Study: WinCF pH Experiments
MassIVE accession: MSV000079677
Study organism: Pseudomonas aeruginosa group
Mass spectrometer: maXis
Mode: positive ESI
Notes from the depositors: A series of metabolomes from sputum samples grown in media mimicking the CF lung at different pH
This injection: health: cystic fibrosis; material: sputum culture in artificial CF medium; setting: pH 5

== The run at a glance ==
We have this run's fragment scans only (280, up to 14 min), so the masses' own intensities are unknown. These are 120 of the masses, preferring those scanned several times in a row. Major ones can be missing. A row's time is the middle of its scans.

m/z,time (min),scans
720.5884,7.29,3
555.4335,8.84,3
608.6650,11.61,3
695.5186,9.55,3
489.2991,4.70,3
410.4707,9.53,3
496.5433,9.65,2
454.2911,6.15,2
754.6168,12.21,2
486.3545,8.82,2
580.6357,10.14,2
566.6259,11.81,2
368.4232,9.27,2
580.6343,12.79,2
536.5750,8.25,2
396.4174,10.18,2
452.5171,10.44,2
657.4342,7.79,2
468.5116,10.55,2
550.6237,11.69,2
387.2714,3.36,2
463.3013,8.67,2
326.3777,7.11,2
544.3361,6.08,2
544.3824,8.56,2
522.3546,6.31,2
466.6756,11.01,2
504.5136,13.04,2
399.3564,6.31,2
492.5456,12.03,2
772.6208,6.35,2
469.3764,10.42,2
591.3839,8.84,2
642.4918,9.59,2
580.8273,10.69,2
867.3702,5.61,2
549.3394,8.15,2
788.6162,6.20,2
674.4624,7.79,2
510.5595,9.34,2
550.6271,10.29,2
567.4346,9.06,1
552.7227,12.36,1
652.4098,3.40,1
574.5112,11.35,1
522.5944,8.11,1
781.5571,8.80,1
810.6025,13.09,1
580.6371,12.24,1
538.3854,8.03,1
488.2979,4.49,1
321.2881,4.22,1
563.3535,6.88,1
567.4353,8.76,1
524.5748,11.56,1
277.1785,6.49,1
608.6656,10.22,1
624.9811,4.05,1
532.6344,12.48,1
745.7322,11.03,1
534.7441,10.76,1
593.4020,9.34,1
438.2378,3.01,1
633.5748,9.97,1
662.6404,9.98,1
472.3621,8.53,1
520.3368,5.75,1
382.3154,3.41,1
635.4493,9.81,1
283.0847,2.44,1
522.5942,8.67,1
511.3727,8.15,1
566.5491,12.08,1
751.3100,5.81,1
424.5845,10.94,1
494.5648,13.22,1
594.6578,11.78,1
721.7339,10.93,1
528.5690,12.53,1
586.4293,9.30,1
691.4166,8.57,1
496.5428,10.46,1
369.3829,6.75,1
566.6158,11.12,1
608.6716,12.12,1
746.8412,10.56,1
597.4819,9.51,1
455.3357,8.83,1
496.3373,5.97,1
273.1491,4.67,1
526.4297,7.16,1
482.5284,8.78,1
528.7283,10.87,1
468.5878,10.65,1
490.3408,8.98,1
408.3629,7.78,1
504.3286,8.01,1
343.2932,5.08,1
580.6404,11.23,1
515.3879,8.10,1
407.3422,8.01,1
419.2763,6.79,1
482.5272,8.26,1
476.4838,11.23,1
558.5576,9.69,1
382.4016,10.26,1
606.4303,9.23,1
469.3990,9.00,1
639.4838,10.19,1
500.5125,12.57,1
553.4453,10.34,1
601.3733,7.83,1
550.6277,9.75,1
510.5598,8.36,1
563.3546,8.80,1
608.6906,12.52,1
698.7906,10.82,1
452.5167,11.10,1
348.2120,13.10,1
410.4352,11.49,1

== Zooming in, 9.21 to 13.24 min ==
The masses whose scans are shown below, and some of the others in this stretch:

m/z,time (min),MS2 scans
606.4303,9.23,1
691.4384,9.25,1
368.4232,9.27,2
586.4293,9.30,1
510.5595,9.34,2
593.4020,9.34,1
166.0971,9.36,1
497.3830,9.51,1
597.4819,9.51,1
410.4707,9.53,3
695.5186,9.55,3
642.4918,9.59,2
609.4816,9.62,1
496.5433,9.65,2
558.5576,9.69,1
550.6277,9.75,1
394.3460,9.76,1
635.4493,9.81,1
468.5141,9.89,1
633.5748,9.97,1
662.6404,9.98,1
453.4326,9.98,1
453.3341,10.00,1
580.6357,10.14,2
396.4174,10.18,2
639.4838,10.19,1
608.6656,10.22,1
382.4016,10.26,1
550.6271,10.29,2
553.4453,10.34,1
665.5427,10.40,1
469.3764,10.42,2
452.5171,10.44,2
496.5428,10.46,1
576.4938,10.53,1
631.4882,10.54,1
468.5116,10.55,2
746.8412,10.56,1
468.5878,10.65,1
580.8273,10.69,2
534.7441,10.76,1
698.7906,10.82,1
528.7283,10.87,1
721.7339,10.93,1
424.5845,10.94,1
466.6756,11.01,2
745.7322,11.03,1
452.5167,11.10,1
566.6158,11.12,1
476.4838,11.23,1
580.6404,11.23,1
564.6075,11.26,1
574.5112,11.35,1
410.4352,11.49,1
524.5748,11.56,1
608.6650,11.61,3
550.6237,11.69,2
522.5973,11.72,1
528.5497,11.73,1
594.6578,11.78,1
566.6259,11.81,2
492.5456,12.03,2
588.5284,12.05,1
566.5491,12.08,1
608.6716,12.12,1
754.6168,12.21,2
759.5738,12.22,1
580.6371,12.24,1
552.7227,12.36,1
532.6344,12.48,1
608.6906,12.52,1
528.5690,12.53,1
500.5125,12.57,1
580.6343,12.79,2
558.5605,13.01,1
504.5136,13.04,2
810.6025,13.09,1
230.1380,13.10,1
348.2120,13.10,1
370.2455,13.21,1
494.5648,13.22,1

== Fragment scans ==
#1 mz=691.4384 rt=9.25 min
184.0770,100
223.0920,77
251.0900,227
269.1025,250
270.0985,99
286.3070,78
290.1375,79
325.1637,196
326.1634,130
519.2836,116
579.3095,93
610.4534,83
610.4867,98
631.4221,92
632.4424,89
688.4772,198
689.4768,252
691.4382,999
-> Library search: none. No formula scored well.

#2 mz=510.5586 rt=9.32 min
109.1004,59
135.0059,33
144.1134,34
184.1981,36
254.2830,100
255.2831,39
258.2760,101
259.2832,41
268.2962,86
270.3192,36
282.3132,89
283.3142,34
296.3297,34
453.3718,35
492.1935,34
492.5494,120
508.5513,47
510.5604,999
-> The ion is C34H72NO+. This scan alone may not settle the call.

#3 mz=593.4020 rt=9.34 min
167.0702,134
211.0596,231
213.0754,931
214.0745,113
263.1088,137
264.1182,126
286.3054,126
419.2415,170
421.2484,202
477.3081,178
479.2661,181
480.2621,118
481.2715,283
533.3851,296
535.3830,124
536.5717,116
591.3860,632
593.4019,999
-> Best ion formula, uncertain: C32H58NaO8+. This scan alone may not settle the call.

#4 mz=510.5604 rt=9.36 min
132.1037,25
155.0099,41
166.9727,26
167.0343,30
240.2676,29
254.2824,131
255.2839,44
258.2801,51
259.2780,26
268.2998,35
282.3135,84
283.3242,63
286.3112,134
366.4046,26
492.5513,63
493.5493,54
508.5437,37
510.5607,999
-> Best ion formula, uncertain: C34H72NO+.

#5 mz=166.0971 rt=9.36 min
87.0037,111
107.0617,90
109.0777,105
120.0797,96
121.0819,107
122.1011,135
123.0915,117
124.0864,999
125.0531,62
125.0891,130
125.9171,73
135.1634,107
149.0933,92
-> C8H12N3O+; most likely C8H11N3O as [M+H]+. No structure assigned. Estimated probability 0.73.
Possible structures for C8H11N3O [M+H]+ (probability): CC(=O)Nc1cc(C)cc(N)n1 (in silico) 0.07 | CC(=O)Nc1ccc(C)c(N)n1 (in silico) 0.05 | CC(=O)Nc1nc(N)ccc1C (in silico) 0.04 | other 0.84
Peak formulas, by exact mass: 123.0915 C7H11N2+ (loss of HNCO) | 124.0864 C6H10N3+ (loss of C2H2O)

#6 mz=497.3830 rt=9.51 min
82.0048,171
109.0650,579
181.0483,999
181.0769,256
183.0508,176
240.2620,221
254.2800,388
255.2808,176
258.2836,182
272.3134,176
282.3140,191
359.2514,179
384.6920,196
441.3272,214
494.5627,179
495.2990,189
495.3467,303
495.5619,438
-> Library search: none. No formula scored well. Small ions: 109.0650 C7H9O+.

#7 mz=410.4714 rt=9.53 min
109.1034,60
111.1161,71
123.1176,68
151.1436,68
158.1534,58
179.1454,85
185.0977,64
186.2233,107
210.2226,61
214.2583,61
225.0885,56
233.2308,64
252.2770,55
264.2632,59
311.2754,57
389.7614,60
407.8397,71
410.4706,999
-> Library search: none. No formula scored well. Small ions: 123.1176 C9H15+, 111.1161 C8H15+.

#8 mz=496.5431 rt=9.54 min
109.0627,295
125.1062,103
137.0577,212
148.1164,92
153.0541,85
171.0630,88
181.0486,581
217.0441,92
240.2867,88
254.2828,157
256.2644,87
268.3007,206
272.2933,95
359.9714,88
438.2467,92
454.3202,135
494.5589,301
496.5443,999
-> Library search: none. No formula scored well.

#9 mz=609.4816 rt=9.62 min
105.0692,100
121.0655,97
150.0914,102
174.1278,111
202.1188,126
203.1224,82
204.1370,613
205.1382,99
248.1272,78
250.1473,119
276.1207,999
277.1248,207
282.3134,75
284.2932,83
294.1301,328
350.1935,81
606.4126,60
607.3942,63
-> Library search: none. No formula scored well. Small ions: 174.1278 C12H16N+, 121.0655 C8H9O+, 105.0692 C8H9+.

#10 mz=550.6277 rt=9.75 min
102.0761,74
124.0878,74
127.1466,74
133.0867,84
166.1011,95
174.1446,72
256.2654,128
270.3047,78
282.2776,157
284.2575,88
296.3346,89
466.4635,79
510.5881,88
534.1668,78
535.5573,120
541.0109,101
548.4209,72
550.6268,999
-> Best ion formula, uncertain: C38H80N+.

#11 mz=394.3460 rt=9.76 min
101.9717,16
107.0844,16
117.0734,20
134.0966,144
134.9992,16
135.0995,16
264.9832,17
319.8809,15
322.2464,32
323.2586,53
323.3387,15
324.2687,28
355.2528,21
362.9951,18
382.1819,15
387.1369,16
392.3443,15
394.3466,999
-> Tentatively DODPA, CC(C)(C)CC(C)(C)c1ccc(Nc2ccc(C(C)(C)CC(C)(C)C)cc2)cc1 or a related isomer (C28H43N, [M+H]+). Estimated probability 0.58.
Possible structures for C28H43N [M+H]+ (probability): DODPA, CC(C)(C)CC(C)(C)c1ccc(Nc2ccc(C(C)(C)CC(C)(C)C)cc2)cc1 0.41 | 2,4-bis(2-methylheptan-2-yl)-N-phenylaniline, CCCCCC(C)(C)c1ccc(Nc2ccccc2)c(C(C)(C)CCCCC)c1 0.03 | other 0.56
Peak formulas, by exact mass: 107.0844 C8H11+ | 134.0966 C9H12N+ | 323.2586 C23H33N+• | 324.2687 C23H34N+ (loss of C5H10)

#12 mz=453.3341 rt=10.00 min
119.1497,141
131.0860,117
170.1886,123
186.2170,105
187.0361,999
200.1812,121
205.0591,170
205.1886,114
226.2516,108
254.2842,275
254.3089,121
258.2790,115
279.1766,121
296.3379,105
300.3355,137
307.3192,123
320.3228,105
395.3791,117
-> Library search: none. No formula scored well. Small ions: 131.0860 C10H11+.

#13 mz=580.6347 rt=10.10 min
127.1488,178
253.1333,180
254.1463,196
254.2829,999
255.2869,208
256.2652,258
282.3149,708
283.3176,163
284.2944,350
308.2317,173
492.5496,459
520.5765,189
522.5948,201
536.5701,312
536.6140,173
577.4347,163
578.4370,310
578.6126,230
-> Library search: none. No formula scored well. Small ions: 127.1488 C9H19+.

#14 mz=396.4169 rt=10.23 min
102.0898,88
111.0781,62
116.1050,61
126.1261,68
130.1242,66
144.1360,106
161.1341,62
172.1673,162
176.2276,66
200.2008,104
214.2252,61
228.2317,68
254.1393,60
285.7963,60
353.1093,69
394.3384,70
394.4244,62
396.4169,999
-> Best ion formula, uncertain: C26H54NO+. This scan alone may not settle the call.

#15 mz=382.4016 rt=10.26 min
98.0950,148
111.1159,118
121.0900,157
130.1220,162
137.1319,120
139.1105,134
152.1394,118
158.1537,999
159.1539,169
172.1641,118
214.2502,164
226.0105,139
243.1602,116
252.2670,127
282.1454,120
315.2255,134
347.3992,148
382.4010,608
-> Best ion formula, uncertain: C25H52NO+. This scan alone may not settle the call.

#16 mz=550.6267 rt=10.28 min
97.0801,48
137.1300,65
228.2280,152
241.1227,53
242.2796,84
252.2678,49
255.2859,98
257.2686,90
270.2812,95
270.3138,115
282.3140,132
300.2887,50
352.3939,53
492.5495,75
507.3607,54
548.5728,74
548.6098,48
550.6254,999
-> Best ion formula, uncertain: C38H80N+. This scan alone may not settle the call.

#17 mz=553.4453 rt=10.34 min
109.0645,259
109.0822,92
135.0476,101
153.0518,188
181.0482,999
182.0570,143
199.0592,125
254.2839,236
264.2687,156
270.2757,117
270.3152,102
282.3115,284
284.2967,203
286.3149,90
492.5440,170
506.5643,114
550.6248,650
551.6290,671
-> Best ion formula, uncertain: C33H61O6+. Much of the strong signal is not assigned to this ion.

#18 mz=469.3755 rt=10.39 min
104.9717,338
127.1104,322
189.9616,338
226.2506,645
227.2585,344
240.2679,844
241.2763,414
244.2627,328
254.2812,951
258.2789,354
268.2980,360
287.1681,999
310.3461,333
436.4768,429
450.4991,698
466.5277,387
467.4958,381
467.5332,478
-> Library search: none. No formula scored well.

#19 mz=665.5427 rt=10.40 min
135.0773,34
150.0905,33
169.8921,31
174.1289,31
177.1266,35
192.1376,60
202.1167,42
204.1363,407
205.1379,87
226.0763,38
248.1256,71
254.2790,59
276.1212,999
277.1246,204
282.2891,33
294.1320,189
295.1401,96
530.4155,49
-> Best ion formula, uncertain: C39H73N2O6+. Estimated probability 0.51.
Peak formulas, by exact mass: 192.1376 C12H18NO+ | 276.1212 C15H18NO4+ | 294.1320 C15H20NO5+

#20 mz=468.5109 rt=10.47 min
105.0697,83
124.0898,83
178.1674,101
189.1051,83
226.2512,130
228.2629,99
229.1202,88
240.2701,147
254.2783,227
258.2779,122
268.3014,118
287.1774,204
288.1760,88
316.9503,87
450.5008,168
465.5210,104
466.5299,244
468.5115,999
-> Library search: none. No formula scored well. Precursor loses H2O to 450.5008. Small ions: 105.0697 C8H9+.

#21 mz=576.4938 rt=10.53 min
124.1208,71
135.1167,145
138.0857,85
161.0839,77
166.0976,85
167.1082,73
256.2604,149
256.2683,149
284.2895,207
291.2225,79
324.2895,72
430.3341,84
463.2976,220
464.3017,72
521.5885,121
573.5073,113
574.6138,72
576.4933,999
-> Best ion formula, uncertain: C34H67NNaO4+. This ion alone may not settle the call.

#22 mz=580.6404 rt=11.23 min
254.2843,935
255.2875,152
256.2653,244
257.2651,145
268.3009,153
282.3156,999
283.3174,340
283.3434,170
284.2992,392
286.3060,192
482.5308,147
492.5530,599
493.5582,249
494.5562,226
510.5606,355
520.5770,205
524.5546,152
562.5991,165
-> Best ion formula, uncertain: C39H82NO+. Estimated probability 0.61.
Peak formulas, by exact mass: 254.2843 C17H36N+ | 268.3009 C18H38N+ | 282.3156 C19H40N+ | 482.5308 C32H68NO+ (loss of C7H14) | 492.5530 C34H70N+ (loss of C5H12O) | 510.5606 C34H72NO+ (loss of C5H10)

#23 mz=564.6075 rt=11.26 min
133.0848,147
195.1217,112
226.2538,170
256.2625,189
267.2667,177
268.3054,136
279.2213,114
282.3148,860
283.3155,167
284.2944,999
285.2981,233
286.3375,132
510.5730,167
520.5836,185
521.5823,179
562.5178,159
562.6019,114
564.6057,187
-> Best ion formula, uncertain: C38H78NO+. Estimated probability 0.61.
Peak formulas, by exact mass: 226.2538 C15H32N+ | 256.2625 C16H34NO+ | 267.2667 C18H35O+ | 282.3148 C19H40N+ | 284.2944 C18H38NO+ | 520.5836 C36H74N+ (loss of C2H4O)

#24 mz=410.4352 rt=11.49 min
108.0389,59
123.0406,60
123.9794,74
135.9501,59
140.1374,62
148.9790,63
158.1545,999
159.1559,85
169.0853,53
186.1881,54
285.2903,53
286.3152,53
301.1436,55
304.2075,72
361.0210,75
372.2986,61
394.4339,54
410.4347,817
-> Best ion formula, uncertain: C27H56NO+. Estimated probability 0.62.
Peak formulas, by exact mass: 158.1545 C9H20NO+ | 410.4347 precursor

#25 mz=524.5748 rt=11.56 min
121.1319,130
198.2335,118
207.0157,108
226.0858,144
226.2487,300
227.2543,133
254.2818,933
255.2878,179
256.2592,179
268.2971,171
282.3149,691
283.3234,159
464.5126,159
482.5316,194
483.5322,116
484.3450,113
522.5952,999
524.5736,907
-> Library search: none. No formula scored well.

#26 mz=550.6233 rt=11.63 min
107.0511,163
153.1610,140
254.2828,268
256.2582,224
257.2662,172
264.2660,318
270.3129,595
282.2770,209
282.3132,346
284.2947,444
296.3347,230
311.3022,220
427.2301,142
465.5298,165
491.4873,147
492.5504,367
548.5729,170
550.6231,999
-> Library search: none. No formula scored well.

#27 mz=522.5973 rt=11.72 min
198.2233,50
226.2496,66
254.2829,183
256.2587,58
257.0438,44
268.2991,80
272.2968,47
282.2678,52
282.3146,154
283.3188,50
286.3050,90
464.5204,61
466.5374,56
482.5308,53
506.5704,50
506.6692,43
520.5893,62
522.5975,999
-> Best ion formula, uncertain: C36H76N+.

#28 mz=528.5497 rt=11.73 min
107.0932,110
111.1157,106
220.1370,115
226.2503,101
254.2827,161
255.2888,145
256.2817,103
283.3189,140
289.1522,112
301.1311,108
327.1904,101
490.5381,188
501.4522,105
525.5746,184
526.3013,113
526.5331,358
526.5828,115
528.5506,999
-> Best ion formula, uncertain: C37H70N+.

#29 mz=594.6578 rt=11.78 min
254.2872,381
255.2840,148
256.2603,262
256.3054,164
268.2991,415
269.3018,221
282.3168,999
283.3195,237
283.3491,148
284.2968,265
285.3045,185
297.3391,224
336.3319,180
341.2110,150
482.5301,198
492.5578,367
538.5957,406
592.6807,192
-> Best ion formula, uncertain: C40H84NO+. This scan alone may not settle the call. Much of the strong signal is not assigned to this ion.

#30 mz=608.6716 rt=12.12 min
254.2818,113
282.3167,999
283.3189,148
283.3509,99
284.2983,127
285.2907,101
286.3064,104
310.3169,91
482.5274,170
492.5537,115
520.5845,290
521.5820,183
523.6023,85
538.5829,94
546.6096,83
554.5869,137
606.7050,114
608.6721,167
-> Best ion formula, uncertain: C41H86NO+.

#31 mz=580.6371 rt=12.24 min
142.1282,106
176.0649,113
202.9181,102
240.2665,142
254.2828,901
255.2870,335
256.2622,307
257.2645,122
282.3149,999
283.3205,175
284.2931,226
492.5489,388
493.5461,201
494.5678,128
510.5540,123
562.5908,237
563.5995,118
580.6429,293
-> Best ion formula, uncertain: C39H82NO+. This scan alone may not settle the call. Estimated probability 0.78.
Peak formulas, by exact mass: 254.2828 C17H36N+ | 256.2622 C16H34NO+ | 282.3149 C19H40N+ | 284.2931 C18H38NO+ | 492.5489 C34H70N+ (loss of C5H12O) | 494.5678 C34H72N+ (loss of C5H10O) | 580.6429 precursor

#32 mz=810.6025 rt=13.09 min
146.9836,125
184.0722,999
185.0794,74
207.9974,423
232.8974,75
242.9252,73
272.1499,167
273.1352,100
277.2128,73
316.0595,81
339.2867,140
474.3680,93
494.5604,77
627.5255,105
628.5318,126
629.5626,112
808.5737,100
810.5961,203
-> C46H85NO8P+; most likely C46H84NO8P as [M+H]+. No structure assigned. Estimated probability 0.82. Likely class: Glycerophospholipids.
Peak formulas, by exact mass: 146.9836 C4H4O4P+ | 184.0722 C5H15NO4P+ | 185.0794 C9H13O4+ | 272.1499 C13H22NO5+ | 273.1352 C16H19NO3+• | 339.2867 C21H39O3+ | 474.3680 C26H53NO4P+ | 628.5318 C40H70NO4+ | 810.5961 precursor

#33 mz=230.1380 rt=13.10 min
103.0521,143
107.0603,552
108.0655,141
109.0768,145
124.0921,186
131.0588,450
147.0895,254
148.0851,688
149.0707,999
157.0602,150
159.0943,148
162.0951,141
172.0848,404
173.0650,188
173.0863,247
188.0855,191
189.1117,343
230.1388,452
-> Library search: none. No formula scored well. Small ions: 157.0602 C6H9N2O3+, 109.0768 C6H9N2+, 107.0603 C6H7N2+.

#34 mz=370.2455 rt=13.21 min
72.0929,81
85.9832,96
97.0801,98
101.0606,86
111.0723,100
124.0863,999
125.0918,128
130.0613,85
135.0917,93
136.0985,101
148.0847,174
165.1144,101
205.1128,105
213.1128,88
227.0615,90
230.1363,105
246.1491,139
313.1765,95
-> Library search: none. No formula scored well. Small ions: 135.0917 C8H11N2+, 124.0863 C6H10N3+, 101.0606 C5H9O2+.

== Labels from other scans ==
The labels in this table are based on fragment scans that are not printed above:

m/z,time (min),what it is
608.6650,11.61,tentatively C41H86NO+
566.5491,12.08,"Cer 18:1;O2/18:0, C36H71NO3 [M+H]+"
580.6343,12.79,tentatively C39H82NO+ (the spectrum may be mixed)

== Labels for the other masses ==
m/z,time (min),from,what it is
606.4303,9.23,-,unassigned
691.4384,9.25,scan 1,unassigned
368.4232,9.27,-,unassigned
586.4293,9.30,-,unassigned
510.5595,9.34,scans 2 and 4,probably C34H72NO+
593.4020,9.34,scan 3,tentatively C32H58NaO8+
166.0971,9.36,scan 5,probably C8H11N3O [M+H]+
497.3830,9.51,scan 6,unassigned
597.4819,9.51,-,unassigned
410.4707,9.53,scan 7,unassigned
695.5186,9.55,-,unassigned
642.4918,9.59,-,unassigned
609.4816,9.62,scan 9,unassigned
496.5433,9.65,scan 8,unassigned
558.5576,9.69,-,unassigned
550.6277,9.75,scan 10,tentatively C38H80N+
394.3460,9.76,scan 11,"tentatively DODPA or an isomer, C28H43N [M+H]+, usually a lab contaminant"
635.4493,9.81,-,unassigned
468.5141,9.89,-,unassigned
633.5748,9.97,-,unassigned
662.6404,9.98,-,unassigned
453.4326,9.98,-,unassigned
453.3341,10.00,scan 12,unassigned
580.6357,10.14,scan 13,unassigned
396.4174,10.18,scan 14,tentatively C26H54NO+
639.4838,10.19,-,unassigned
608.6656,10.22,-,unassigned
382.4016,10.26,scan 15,tentatively C25H52NO+
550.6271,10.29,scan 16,tentatively C38H80N+
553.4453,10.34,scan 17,tentatively C33H61O6+ (the spectrum may be mixed)
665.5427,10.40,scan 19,tentatively C39H73N2O6+
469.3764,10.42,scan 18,unassigned
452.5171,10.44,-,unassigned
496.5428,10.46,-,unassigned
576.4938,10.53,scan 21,tentatively C34H67NNaO4+
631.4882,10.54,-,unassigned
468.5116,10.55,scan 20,unassigned
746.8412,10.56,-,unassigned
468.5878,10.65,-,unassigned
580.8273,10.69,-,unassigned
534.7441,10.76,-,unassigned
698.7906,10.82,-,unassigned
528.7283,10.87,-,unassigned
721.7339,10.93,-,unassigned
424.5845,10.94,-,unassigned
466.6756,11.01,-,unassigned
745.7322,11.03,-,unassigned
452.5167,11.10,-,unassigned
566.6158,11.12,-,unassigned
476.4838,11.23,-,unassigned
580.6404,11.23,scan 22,tentatively C39H82NO+
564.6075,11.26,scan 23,tentatively C38H78NO+
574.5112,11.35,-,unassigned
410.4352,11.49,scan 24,tentatively C27H56NO+
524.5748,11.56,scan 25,unassigned
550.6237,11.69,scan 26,unassigned
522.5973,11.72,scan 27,tentatively C36H76N+
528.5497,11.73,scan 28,tentatively C37H70N+
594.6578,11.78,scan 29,tentatively C40H84NO+ (the spectrum may be mixed)
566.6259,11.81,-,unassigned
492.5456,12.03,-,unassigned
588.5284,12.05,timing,probably [M+Na]+ of the molecule that gives 566.5491 (Cer 18:1;O2/18:0)
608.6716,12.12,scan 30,tentatively C41H86NO+
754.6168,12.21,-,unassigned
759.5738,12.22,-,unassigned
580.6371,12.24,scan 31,tentatively C39H82NO+
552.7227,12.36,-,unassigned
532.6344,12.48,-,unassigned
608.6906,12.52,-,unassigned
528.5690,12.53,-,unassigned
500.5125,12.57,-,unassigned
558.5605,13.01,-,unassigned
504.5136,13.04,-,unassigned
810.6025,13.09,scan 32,probably C46H84NO8P [M+H]+
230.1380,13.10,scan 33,unassigned
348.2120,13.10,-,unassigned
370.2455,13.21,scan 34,unassigned
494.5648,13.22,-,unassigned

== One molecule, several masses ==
- At 12.08 min, 2 masses probably come from one molecule, Cer 18:1;O2/18:0 (C36H71NO3): 566.5491 [M+H]+ and 588.5284 [M+Na]+.